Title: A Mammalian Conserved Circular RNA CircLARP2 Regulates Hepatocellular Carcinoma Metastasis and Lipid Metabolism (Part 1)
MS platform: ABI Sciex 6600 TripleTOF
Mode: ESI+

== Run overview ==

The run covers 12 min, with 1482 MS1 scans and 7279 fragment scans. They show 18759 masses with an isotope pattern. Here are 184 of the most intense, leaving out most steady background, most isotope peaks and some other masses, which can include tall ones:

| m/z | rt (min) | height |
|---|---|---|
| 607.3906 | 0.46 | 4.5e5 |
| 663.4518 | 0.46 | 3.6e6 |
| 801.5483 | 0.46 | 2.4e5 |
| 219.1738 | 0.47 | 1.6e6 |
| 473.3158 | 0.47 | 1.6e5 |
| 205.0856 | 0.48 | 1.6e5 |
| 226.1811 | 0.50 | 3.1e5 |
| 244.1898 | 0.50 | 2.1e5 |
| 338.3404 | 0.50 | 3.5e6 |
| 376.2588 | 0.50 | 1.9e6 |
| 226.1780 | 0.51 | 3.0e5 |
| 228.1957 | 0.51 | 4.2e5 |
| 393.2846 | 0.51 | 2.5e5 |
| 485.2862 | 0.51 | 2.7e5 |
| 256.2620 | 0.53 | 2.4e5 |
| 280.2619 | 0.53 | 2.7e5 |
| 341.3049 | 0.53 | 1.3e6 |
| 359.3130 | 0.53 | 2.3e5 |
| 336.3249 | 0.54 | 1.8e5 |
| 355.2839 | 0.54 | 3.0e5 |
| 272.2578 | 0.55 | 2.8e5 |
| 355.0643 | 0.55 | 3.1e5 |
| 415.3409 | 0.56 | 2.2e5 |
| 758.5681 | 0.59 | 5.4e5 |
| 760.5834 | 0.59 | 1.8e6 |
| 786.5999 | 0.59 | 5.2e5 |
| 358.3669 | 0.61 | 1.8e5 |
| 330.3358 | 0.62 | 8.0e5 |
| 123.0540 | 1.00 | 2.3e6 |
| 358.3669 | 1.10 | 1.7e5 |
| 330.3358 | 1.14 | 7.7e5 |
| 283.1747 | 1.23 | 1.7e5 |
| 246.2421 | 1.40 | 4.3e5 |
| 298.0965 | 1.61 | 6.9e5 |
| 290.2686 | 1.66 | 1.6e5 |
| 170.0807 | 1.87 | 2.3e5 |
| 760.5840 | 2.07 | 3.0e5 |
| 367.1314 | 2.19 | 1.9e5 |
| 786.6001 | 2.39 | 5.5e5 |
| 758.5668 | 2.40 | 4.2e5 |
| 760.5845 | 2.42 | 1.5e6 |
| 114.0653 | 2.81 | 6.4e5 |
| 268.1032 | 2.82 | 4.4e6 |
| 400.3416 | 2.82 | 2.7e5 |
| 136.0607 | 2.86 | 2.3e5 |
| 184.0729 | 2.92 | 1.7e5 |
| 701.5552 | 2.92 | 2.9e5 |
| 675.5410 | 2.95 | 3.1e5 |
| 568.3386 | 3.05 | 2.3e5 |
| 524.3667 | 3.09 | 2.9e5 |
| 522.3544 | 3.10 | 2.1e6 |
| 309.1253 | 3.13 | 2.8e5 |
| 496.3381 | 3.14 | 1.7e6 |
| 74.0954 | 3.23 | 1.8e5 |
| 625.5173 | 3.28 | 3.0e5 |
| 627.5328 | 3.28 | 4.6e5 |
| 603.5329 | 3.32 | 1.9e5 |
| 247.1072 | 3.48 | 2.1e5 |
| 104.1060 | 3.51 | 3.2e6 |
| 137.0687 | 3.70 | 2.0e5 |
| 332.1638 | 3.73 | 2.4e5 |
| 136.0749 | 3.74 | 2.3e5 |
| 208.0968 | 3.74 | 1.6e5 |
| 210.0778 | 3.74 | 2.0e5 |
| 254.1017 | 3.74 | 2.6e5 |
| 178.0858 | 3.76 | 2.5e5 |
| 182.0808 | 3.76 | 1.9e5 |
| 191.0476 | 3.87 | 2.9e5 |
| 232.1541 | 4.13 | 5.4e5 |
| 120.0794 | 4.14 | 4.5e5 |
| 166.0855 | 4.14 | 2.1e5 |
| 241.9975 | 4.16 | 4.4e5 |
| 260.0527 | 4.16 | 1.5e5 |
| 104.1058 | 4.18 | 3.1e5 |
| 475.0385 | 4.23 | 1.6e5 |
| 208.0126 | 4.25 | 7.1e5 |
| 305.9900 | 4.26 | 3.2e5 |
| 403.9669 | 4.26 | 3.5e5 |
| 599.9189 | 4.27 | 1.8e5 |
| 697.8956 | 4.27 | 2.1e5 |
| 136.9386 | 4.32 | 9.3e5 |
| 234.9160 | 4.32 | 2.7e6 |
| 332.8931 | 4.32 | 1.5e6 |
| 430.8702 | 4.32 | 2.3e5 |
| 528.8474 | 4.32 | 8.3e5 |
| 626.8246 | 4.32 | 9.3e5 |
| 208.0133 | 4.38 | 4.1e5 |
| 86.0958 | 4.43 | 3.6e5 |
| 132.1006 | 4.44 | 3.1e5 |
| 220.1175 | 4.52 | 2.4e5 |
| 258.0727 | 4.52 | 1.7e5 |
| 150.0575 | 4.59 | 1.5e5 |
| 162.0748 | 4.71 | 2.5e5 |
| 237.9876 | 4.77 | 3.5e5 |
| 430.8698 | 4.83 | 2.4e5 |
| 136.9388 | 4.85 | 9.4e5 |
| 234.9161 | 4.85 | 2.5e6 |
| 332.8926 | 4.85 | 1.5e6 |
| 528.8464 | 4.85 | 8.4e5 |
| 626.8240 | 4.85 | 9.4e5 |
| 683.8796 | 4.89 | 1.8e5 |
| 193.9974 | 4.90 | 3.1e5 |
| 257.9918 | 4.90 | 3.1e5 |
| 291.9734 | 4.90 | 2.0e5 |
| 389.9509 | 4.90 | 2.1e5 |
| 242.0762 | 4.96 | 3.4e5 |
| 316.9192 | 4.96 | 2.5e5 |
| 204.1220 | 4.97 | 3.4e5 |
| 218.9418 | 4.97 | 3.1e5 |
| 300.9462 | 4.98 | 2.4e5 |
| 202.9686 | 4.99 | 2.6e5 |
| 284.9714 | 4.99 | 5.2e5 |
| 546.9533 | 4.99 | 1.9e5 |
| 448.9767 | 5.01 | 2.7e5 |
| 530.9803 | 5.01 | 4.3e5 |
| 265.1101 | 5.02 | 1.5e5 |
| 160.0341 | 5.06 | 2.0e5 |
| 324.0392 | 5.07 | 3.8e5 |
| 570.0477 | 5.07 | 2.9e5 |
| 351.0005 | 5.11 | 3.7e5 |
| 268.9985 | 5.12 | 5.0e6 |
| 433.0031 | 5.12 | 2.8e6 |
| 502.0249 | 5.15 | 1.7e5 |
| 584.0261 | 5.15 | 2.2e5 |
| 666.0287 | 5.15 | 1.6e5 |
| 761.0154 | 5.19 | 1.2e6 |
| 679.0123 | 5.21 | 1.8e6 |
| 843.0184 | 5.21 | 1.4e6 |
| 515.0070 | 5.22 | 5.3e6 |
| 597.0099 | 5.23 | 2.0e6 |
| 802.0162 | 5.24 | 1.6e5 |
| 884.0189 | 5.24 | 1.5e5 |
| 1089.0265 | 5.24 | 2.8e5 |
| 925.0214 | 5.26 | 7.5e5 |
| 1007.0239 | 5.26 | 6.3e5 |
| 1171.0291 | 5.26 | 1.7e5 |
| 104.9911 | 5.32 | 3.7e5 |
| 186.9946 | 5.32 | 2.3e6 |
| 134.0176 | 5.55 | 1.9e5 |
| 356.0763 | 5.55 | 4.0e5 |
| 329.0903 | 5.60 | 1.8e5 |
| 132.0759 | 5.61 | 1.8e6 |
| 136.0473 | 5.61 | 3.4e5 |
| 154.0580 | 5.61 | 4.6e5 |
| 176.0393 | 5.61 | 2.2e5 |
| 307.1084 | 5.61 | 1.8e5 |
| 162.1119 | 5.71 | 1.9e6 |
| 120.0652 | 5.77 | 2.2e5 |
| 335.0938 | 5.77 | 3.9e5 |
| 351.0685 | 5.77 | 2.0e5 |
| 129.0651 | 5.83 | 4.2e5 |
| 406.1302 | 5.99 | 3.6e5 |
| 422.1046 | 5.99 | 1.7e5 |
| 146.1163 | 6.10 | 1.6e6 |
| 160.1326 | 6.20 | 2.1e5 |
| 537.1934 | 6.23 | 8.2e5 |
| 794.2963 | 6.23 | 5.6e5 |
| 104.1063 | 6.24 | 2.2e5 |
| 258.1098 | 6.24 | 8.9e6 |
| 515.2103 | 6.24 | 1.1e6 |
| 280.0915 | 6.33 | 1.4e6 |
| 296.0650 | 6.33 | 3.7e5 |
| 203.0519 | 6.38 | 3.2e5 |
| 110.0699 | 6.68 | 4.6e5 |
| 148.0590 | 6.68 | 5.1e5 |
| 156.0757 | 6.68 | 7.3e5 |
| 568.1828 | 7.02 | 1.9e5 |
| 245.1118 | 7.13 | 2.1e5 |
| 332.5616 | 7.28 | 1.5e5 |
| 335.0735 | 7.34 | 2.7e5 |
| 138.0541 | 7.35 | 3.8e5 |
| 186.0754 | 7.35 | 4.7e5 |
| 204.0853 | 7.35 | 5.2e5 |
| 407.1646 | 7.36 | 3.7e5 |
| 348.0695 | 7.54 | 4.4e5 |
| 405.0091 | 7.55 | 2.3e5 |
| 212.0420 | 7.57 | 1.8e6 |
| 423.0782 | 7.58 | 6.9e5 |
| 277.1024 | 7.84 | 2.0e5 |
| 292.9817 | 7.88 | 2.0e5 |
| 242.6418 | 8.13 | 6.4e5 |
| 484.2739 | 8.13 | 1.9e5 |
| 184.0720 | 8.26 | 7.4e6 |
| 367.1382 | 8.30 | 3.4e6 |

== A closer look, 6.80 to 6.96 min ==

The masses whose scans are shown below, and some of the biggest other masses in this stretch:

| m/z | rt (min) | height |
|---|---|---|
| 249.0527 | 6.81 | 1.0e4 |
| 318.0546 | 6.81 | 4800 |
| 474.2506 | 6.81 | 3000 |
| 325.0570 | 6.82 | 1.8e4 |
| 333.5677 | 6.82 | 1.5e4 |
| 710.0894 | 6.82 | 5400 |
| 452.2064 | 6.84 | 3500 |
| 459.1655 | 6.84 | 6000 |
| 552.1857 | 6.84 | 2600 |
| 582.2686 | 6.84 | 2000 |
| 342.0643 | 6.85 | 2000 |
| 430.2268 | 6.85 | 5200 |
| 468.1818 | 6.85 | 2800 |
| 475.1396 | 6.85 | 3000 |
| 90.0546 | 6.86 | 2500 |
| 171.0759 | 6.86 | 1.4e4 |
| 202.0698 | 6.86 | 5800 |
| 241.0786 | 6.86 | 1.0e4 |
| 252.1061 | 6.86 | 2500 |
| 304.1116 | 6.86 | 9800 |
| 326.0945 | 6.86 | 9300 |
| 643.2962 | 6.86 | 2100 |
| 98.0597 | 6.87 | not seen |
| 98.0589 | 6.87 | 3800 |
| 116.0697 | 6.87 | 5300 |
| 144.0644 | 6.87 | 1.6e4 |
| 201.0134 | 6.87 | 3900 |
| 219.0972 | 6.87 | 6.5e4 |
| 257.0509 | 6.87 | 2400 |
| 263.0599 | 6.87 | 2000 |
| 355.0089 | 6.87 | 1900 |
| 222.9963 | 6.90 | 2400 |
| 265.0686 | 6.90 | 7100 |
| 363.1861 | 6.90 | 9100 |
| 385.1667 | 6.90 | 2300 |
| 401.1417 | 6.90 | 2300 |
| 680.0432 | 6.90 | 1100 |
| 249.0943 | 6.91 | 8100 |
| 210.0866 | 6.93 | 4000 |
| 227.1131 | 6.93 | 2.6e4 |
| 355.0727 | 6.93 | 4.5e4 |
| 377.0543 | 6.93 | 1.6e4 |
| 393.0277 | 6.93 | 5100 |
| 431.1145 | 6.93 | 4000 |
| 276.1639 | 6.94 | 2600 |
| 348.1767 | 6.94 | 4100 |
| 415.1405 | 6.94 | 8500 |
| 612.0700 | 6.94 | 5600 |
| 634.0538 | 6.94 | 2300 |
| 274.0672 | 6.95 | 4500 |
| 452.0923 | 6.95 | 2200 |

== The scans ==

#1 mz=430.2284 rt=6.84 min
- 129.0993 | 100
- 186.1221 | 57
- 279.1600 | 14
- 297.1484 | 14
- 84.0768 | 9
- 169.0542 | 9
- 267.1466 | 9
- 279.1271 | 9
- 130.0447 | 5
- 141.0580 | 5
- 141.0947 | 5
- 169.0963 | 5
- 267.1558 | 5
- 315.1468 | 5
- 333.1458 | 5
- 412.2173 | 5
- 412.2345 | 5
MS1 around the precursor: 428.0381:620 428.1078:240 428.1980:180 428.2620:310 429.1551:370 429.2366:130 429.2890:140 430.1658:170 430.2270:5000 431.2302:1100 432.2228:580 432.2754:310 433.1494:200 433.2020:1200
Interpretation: Ion C18H32N5O7+, likely [M+H]+ of C18H31N5O7; structure open. This scan alone may not settle the call. Estimated probability 0.85.
Peak assignments:
  169.0963 C8H13N2O2+
  186.1221 C8H16N3O2+
  267.1558 C10H23N2O6+ (C8H9N3O lost)
  279.1271 C9H19N4O6+ (C9H13NO lost)
  315.1468 C16H19N4O3+
  333.1458 C17H21N2O5+
  412.2173 C18H30N5O6+ (H2O lost)
Ranked candidates for C18H31N5O7 [M+H]+:
  NCCCCC(NC(=O)CNC(=O)C(N)CCC(=O)O)C(=O)N1CCCC1C(=O)O (in silico): 0.07
  NCCCCC(N)C(=O)NCC(=O)NC(CCC(=O)O)C(=O)N1CCCC1C(=O)O (in silico): 0.03
  not listed: 0.90

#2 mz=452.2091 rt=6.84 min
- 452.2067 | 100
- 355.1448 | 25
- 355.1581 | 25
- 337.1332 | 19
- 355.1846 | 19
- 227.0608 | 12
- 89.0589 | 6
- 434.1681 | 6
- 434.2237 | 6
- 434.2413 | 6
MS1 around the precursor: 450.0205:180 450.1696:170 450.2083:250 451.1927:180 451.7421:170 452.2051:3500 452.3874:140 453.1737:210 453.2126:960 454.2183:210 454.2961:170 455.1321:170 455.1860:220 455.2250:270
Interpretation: Appears at about the same time as scan 1, and together they fit one molecule, C18H31N5O7, as [M+H]+ there and [M+Na]+ here. The ion is then C18H31N5NaO7+.
Peak assignments:
  89.0589 C4H9O2+
  355.1448 C14H24N2NaO7+ (C4H7N3 lost)
  452.2067 C18H31N5NaO7+ precursor

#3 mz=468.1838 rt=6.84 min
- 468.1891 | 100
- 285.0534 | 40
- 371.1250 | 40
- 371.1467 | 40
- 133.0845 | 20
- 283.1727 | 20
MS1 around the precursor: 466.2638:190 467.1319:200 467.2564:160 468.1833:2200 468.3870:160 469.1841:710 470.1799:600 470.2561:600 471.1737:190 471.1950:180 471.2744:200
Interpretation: Comes out with scan 1, and together they fit one molecule, C18H31N5O7, as [M+H]+ there and [M+K]+ here. The ion is then C18H31KN5O7+.

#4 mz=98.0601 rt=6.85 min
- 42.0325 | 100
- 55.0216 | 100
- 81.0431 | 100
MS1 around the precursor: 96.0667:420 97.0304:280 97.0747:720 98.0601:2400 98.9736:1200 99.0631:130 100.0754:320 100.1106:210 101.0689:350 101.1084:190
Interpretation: Best ion formula, uncertain: C5H8NO+. This scan alone may not settle the call. Much of the strong signal is not assigned to this ion.

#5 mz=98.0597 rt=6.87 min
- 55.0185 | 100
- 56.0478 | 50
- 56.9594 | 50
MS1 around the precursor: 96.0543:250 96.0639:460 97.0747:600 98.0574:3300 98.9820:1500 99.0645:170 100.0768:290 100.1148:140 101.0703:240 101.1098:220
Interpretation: Best ion formula, uncertain: C5H8NO+. Estimated probability 0.88.
Peak assignments:
  55.0185 C3H3O+ (C2H5N lost)
Ranked candidates for C5H7NO [M+H]+:
  3,5-dimethyl-1,2-oxazole, Cc1cc(C)on1: 0.24
  2,4-Dimethyloxazole, Cc1coc(C)n1: 0.08
  4-iminopent-1-en-3-one, C=CC(=O)C(C)=N: 0.05
  not listed: 0.63

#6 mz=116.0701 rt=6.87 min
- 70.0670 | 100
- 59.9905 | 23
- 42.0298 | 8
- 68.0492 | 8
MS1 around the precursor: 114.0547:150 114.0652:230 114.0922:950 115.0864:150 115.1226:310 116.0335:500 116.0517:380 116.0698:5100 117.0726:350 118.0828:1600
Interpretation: The ion is C5H10NO2+.

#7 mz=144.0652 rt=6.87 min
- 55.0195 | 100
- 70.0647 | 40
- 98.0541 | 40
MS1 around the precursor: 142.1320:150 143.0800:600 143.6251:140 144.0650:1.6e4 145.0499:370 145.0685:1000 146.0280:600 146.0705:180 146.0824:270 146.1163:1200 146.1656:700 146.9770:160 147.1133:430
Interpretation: Ion C6H10NO3+, likely [M+H]+ of C6H9NO3; structure open. Much of the strong signal is not assigned to this ion.

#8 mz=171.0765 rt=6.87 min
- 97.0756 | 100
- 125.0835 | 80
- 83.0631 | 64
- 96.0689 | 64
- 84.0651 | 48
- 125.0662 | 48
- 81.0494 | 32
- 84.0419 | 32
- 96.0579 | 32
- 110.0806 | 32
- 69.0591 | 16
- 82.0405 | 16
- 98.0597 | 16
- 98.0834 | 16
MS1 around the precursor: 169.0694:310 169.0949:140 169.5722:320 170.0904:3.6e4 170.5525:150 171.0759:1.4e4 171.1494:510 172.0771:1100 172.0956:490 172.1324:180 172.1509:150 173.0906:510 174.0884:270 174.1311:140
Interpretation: Best ion formula, uncertain: C7H11N2O3+.

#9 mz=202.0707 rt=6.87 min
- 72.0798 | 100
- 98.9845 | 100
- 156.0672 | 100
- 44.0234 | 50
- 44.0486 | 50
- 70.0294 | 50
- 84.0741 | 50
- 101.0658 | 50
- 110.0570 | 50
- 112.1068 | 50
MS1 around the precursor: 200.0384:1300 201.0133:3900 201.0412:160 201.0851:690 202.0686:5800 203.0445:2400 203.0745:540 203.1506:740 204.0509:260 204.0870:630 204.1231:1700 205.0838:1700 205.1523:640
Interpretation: The ion is C8H12NO5+. Another ion of the same compound would help confirm this.

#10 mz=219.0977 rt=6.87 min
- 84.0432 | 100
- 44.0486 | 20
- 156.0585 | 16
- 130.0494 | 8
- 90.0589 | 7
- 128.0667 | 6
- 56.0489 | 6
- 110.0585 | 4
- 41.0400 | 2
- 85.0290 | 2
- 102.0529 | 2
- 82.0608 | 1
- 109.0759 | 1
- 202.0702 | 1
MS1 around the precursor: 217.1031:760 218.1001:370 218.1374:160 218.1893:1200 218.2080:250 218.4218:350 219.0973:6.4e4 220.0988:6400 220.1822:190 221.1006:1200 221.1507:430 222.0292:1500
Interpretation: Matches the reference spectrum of Gamma-Glutamylalanine. Formula C8H14N2O5, ion [M+H]+, structure CC(NC(=O)CCC(N)C(=O)O)C(=O)O.
Peak assignments:
  41.0400 C3H5+ (C5H10N2O5 lost)
  44.0486 C2H6N+ (C6H9NO5 lost)
  56.0489 C3H6N+ (C5H9NO5 lost)
  84.0432 C4H6NO+ (C4H9NO4 lost)
  85.0290 C4H5O2+ (C4H10N2O3 lost)
  110.0585 C6H8NO+ (C2H7NO4 lost)

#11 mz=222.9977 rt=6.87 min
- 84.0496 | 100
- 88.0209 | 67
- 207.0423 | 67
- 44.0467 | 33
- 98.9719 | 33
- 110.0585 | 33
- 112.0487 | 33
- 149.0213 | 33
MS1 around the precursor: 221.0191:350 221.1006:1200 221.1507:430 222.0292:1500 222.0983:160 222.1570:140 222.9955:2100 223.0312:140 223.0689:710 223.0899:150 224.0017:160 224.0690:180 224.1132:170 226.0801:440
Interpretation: The ion is C4H9NaO7P+. Another ion of the same compound would help confirm this. Much of the strong signal is not assigned to this ion.

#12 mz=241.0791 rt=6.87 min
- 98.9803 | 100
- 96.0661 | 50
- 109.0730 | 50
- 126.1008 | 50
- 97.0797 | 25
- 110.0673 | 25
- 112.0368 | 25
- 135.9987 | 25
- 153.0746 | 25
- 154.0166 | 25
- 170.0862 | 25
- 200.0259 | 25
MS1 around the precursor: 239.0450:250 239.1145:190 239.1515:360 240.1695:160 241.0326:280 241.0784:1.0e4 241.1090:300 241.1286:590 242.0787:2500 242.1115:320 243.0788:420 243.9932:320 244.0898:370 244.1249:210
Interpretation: Comes out with scan 10, and the two masses fit one molecule, C8H14N2O5, as [M+H]+ there and [M+Na]+ here. So this ion is probably C8H14N2NaO5+.

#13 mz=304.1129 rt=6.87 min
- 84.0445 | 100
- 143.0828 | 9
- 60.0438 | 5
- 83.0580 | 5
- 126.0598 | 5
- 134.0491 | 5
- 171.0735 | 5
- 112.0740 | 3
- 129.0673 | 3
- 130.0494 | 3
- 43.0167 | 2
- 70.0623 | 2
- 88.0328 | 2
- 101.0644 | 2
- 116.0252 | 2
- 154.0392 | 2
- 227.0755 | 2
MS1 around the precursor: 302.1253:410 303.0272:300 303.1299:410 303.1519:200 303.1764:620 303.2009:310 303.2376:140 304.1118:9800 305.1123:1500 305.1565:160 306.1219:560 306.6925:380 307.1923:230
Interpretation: Best ion formula, uncertain: C11H18N3O7+. This spectrum alone may not be enough to confirm it. Estimated probability 0.69.
Peak assignments:
  60.0438 C2H6NO+
  84.0445 C4H6NO+

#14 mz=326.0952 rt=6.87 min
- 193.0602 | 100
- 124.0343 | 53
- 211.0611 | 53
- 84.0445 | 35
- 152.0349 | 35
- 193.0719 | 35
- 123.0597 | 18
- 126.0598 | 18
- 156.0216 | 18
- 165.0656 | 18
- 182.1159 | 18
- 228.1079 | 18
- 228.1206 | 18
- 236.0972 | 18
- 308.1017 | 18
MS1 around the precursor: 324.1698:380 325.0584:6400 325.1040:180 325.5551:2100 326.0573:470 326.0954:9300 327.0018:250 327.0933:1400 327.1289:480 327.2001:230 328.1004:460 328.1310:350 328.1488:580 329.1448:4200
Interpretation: Neutral losses: H3PO4 to 228.1206. Fragments with one fitting formula: 84.0445 C4H6NO+. Often a marker: 84.0445 (glutamate or glutamine fragment); isomers are possible. No formula scored well. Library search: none.

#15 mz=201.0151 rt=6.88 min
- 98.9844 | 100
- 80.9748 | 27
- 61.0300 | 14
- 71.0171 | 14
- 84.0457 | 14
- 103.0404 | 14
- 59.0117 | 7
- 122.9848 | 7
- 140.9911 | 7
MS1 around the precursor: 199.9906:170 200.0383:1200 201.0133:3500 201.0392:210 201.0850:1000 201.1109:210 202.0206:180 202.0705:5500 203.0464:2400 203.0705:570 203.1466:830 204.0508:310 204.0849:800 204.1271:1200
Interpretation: Ion C4H10O7P+, likely [M+H]+ of C4H9O7P; structure open. Estimated probability 0.94.
Peak assignments:
  59.0117 C2H3O2+ (C2H7O5P lost)
  80.9748 H2O3P+ (C4H8O4 lost)
  98.9844 H4O4P+ (C4H6O3 lost)
  122.9848 C2H4O4P+ (C2H6O3 lost)
Ranked candidates for C4H9O7P [M+H]+:
  COC(=O)C(O)COP(=O)(O)O (in silico): 0.20
  Erythrose 4-phosphate, O=CC(O)C(O)COP(=O)(O)O: 0.09
  not listed: 0.71

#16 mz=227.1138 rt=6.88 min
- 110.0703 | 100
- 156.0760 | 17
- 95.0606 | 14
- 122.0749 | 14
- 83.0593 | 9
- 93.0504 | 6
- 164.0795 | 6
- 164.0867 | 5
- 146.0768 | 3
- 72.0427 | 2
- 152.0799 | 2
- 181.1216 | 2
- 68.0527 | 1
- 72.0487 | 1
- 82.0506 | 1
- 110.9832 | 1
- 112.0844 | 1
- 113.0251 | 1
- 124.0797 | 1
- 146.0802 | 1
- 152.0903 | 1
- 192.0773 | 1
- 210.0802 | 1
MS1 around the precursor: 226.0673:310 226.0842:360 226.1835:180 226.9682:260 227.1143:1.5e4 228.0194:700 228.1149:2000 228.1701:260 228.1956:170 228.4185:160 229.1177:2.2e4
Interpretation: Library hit: Carnosine; C9H14N4O3; [M+H]+; NCCC(=O)NC(Cc1c[nH]cn1)C(=O)O.
Peak assignments:
  83.0593 C4H7N2+ (C5H8N2O3 lost)
  95.0606 C5H7N2+ (C4H8N2O3 lost)
  110.0703 C5H8N3+ histidine immonium
  156.0760 C6H10N3O2+ (C3H5NO lost)

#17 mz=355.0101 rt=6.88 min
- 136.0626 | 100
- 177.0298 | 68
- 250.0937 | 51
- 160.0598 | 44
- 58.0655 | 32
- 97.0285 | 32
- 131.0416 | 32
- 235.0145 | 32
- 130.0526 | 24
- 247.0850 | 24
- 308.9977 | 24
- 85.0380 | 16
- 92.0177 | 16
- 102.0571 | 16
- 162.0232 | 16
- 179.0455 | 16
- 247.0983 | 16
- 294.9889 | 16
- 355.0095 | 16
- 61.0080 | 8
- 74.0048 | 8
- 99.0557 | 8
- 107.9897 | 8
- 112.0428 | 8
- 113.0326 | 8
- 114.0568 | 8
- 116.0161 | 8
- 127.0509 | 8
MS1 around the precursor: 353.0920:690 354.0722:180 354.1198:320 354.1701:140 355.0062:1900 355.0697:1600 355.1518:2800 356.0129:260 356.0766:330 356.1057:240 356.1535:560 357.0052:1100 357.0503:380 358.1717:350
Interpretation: Neutral losses: C2H4O2 to 294.9889. Fragments with one fitting formula: 99.0557 C4H7N2O+, 58.0655 C3H8N+. No formula scored well. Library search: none.

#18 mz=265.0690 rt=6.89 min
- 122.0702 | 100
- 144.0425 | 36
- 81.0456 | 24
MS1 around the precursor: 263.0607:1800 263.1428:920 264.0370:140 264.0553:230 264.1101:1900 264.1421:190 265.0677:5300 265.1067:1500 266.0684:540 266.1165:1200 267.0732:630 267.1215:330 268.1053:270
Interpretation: Appears at about the same time as scan 16, and the two masses fit one molecule, C9H14N4O3, as [M+H]+ there and [M+K]+ here. [M+K]+ of C9H14N4O3, probably Carnosine, NCCC(=O)NC(Cc1cnc[nH]1)C(=O)O. Another ion of the same compound would help confirm this. Estimated probability 0.80.
Peak assignments:
  81.0456 C4H5N2+ (C5H9KN2O3 lost)
  122.0702 C6H8N3+ (C3H6KNO3 lost)
  144.0425 C4H11KNO2+ (C5H3N3O lost)

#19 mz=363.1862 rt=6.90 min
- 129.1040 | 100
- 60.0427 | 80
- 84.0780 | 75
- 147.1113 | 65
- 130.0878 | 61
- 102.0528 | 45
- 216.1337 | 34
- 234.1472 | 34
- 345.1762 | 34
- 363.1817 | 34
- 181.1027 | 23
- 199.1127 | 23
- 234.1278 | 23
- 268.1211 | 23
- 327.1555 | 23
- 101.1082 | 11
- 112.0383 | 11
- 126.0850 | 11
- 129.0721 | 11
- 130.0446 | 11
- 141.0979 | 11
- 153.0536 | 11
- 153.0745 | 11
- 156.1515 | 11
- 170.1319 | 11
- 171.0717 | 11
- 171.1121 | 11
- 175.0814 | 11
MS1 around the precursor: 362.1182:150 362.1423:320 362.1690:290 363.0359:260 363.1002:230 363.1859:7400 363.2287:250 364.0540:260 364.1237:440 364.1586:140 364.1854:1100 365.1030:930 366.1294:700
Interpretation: Neutral losses: H2O to 345.1762. Fragments with one fitting formula: 147.1113 C6H15N2O2+, 101.1082 C5H13N2+. No formula scored well. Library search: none.

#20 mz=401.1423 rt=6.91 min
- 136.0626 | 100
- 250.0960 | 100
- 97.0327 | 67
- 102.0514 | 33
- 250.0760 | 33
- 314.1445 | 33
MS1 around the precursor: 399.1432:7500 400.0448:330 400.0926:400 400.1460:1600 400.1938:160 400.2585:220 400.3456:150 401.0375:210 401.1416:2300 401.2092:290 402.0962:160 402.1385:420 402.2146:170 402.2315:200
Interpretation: Best ion formula, uncertain: C14H26KN4O7+. Another ion of the same compound would help confirm this. Estimated probability 0.70.
Peak assignments:
  250.0760 C13H13KN3+
  250.0960 C10H17KN3O2+ (C4H9NO5 lost)
  314.1445 C12H25KN3O4+ (C2HNO3 lost)

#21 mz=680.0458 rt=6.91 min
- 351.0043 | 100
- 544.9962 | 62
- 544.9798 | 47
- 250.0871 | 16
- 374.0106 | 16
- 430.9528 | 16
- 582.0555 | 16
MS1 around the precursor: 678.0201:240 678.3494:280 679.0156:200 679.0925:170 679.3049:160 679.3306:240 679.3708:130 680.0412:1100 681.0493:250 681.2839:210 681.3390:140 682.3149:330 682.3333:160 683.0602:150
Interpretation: No formula scored well. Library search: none. The spectrum may be mixed.

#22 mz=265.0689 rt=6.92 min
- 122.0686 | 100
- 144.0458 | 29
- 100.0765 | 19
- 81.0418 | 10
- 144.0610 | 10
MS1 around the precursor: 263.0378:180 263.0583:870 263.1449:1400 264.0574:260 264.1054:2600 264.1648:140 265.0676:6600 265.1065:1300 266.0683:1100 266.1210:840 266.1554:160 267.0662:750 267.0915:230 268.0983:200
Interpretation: Appears at about the same time as scan 16, and together they fit one molecule, C9H14N4O3, as [M+H]+ there and [M+K]+ here. [M+K]+ of C9H14N4O3, probably Carnosine, NCCC(=O)NC(Cc1cnc[nH]1)C(=O)O. Another ion of the same compound would help confirm this. Estimated probability 0.80.
Peak assignments:
  100.0765 C5H10NO+ (C4H4KN3O2 lost)

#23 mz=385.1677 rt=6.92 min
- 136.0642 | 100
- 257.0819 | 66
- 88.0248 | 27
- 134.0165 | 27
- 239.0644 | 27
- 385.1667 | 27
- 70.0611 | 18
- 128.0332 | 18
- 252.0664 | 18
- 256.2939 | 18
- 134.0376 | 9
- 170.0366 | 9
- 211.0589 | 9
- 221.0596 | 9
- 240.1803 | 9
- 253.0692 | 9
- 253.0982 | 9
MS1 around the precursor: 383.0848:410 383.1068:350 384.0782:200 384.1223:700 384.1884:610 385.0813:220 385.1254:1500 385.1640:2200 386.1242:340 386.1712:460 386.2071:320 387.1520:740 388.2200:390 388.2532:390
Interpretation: Elutes with scan 20, and the two masses fit one molecule, C14H26N4O7, as [M+K]+ there and [M+Na]+ here. The ion is then C14H26N4NaO7+.
Peak assignments:
  128.0332 C5H6NO3+
  239.0644 C8H12N2NaO5+ (C6H14N2O2 lost)
  385.1667 C14H26N4NaO7+ precursor

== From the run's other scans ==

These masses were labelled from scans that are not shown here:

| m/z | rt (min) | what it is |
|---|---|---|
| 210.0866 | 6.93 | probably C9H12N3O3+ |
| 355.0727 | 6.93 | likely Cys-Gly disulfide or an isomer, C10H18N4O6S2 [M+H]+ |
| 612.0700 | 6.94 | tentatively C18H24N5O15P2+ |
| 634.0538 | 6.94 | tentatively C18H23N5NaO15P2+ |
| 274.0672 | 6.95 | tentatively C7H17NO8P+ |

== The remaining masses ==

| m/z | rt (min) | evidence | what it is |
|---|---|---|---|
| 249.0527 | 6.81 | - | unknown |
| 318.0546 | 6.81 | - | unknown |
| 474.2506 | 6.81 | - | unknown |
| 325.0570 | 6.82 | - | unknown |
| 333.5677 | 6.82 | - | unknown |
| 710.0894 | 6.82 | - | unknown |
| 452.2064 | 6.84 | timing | probably [M+Na]+ of the molecule that gives 430.2268 (C18H31N5O7) |
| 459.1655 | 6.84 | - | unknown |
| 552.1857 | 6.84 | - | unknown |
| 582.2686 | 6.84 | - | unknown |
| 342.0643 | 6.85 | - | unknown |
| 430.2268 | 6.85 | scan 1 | probably C18H31N5O7 [M+H]+ |
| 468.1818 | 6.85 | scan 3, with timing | probably [M+K]+ of the molecule that gives 430.2268 (C18H31N5O7) |
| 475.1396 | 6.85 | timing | probably [2M+K]+ of the molecule that gives 219.0972 (putatively Gamma-Glutamylalanine) |
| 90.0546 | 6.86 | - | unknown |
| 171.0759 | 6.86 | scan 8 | tentatively C7H11N2O3+ |
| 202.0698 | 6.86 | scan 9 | probably C8H12NO5+ |
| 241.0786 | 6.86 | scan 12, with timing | probably [M+Na]+ of the molecule that gives 219.0972 (putatively Gamma-Glutamylalanine) |
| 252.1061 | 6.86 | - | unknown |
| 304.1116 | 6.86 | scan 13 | tentatively C11H18N3O7+ |
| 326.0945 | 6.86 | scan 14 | unknown |
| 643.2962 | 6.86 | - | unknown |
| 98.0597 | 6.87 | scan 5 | tentatively C5H8NO+ (not in the survey scan, so doubtful) |
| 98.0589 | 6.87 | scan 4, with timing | C5H8NO+, probably an in-source fragment of the molecule that gives 171.0759 (tentatively C7H11N2O3+) |
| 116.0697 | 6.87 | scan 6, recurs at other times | probably C5H10NO2+ (perhaps background, or a peak's tail) |
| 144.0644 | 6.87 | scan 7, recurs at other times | probably C6H9NO3 [M+H]+ (the spectrum may be mixed) (perhaps background, or a peak's tail) |
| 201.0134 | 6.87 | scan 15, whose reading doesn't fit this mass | unknown |
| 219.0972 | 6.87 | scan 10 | putatively Gamma-Glutamylalanine, C8H14N2O5 [M+H]+ |
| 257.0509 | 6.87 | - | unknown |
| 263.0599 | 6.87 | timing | probably [M+2Na-H]+ of the molecule that gives 219.0972 (putatively Gamma-Glutamylalanine) |
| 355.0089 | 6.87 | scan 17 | unknown |
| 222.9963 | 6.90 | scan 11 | probably C4H9NaO7P+ (the spectrum may be mixed) |
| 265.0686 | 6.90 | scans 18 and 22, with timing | probably [M+K]+ of the molecule that gives 227.1131 (putatively Carnosine) |
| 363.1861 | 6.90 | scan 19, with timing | probably [M+H]+ of the molecule that gives 385.1667 (C14H26N4O7) |
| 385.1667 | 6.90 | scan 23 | probably C14H26N4O7 [M+Na]+ |
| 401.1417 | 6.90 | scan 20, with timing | probably [M+K]+ of the molecule that gives 385.1667 (C14H26N4O7) |
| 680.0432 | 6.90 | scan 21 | unknown |
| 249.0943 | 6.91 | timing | probably [M+Na]+ of the molecule that gives 227.1131 (putatively Carnosine) |
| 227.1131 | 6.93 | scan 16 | putatively Carnosine, C9H14N4O3 [M+H]+ |
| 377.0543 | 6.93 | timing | probably [M+Na]+ of the molecule that gives 355.0727 (likely Cys-Gly disulfide or an isomer) |
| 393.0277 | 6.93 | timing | probably [M+K]+ of the molecule that gives 355.0727 (likely Cys-Gly disulfide or an isomer) |
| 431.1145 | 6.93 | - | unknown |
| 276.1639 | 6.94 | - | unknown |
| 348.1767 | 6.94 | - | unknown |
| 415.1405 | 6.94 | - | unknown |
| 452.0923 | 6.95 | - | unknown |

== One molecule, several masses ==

- At 6.85 min, 3 masses probably come from one molecule, C18H31N5O7: 430.2268 [M+H]+, 452.2064 [M+Na]+ and 468.1818 [M+K]+.
- At 6.87 min, 4 masses probably come from one molecule, putatively Gamma-Glutamylalanine (C8H14N2O5): 219.0972 [M+H]+, 241.0786 [M+Na]+, 263.0599 [M+2Na-H]+ and 475.1396 [2M+K]+.
- At 6.90 min, 3 masses probably come from one molecule, C14H26N4O7: 385.1667 [M+Na]+, 363.1861 [M+H]+ and 401.1417 [M+K]+.
- At 6.93 min, 3 masses probably come from one molecule, putatively Carnosine (C9H14N4O3): 227.1131 [M+H]+, 249.0943 [M+Na]+ and 265.0686 [M+K]+.
- At 6.93 min, 3 masses probably come from one molecule, likely Cys-Gly disulfide or an isomer (C10H18N4O6S2): 355.0727 [M+H]+, 377.0543 [M+Na]+ and 393.0277 [M+K]+.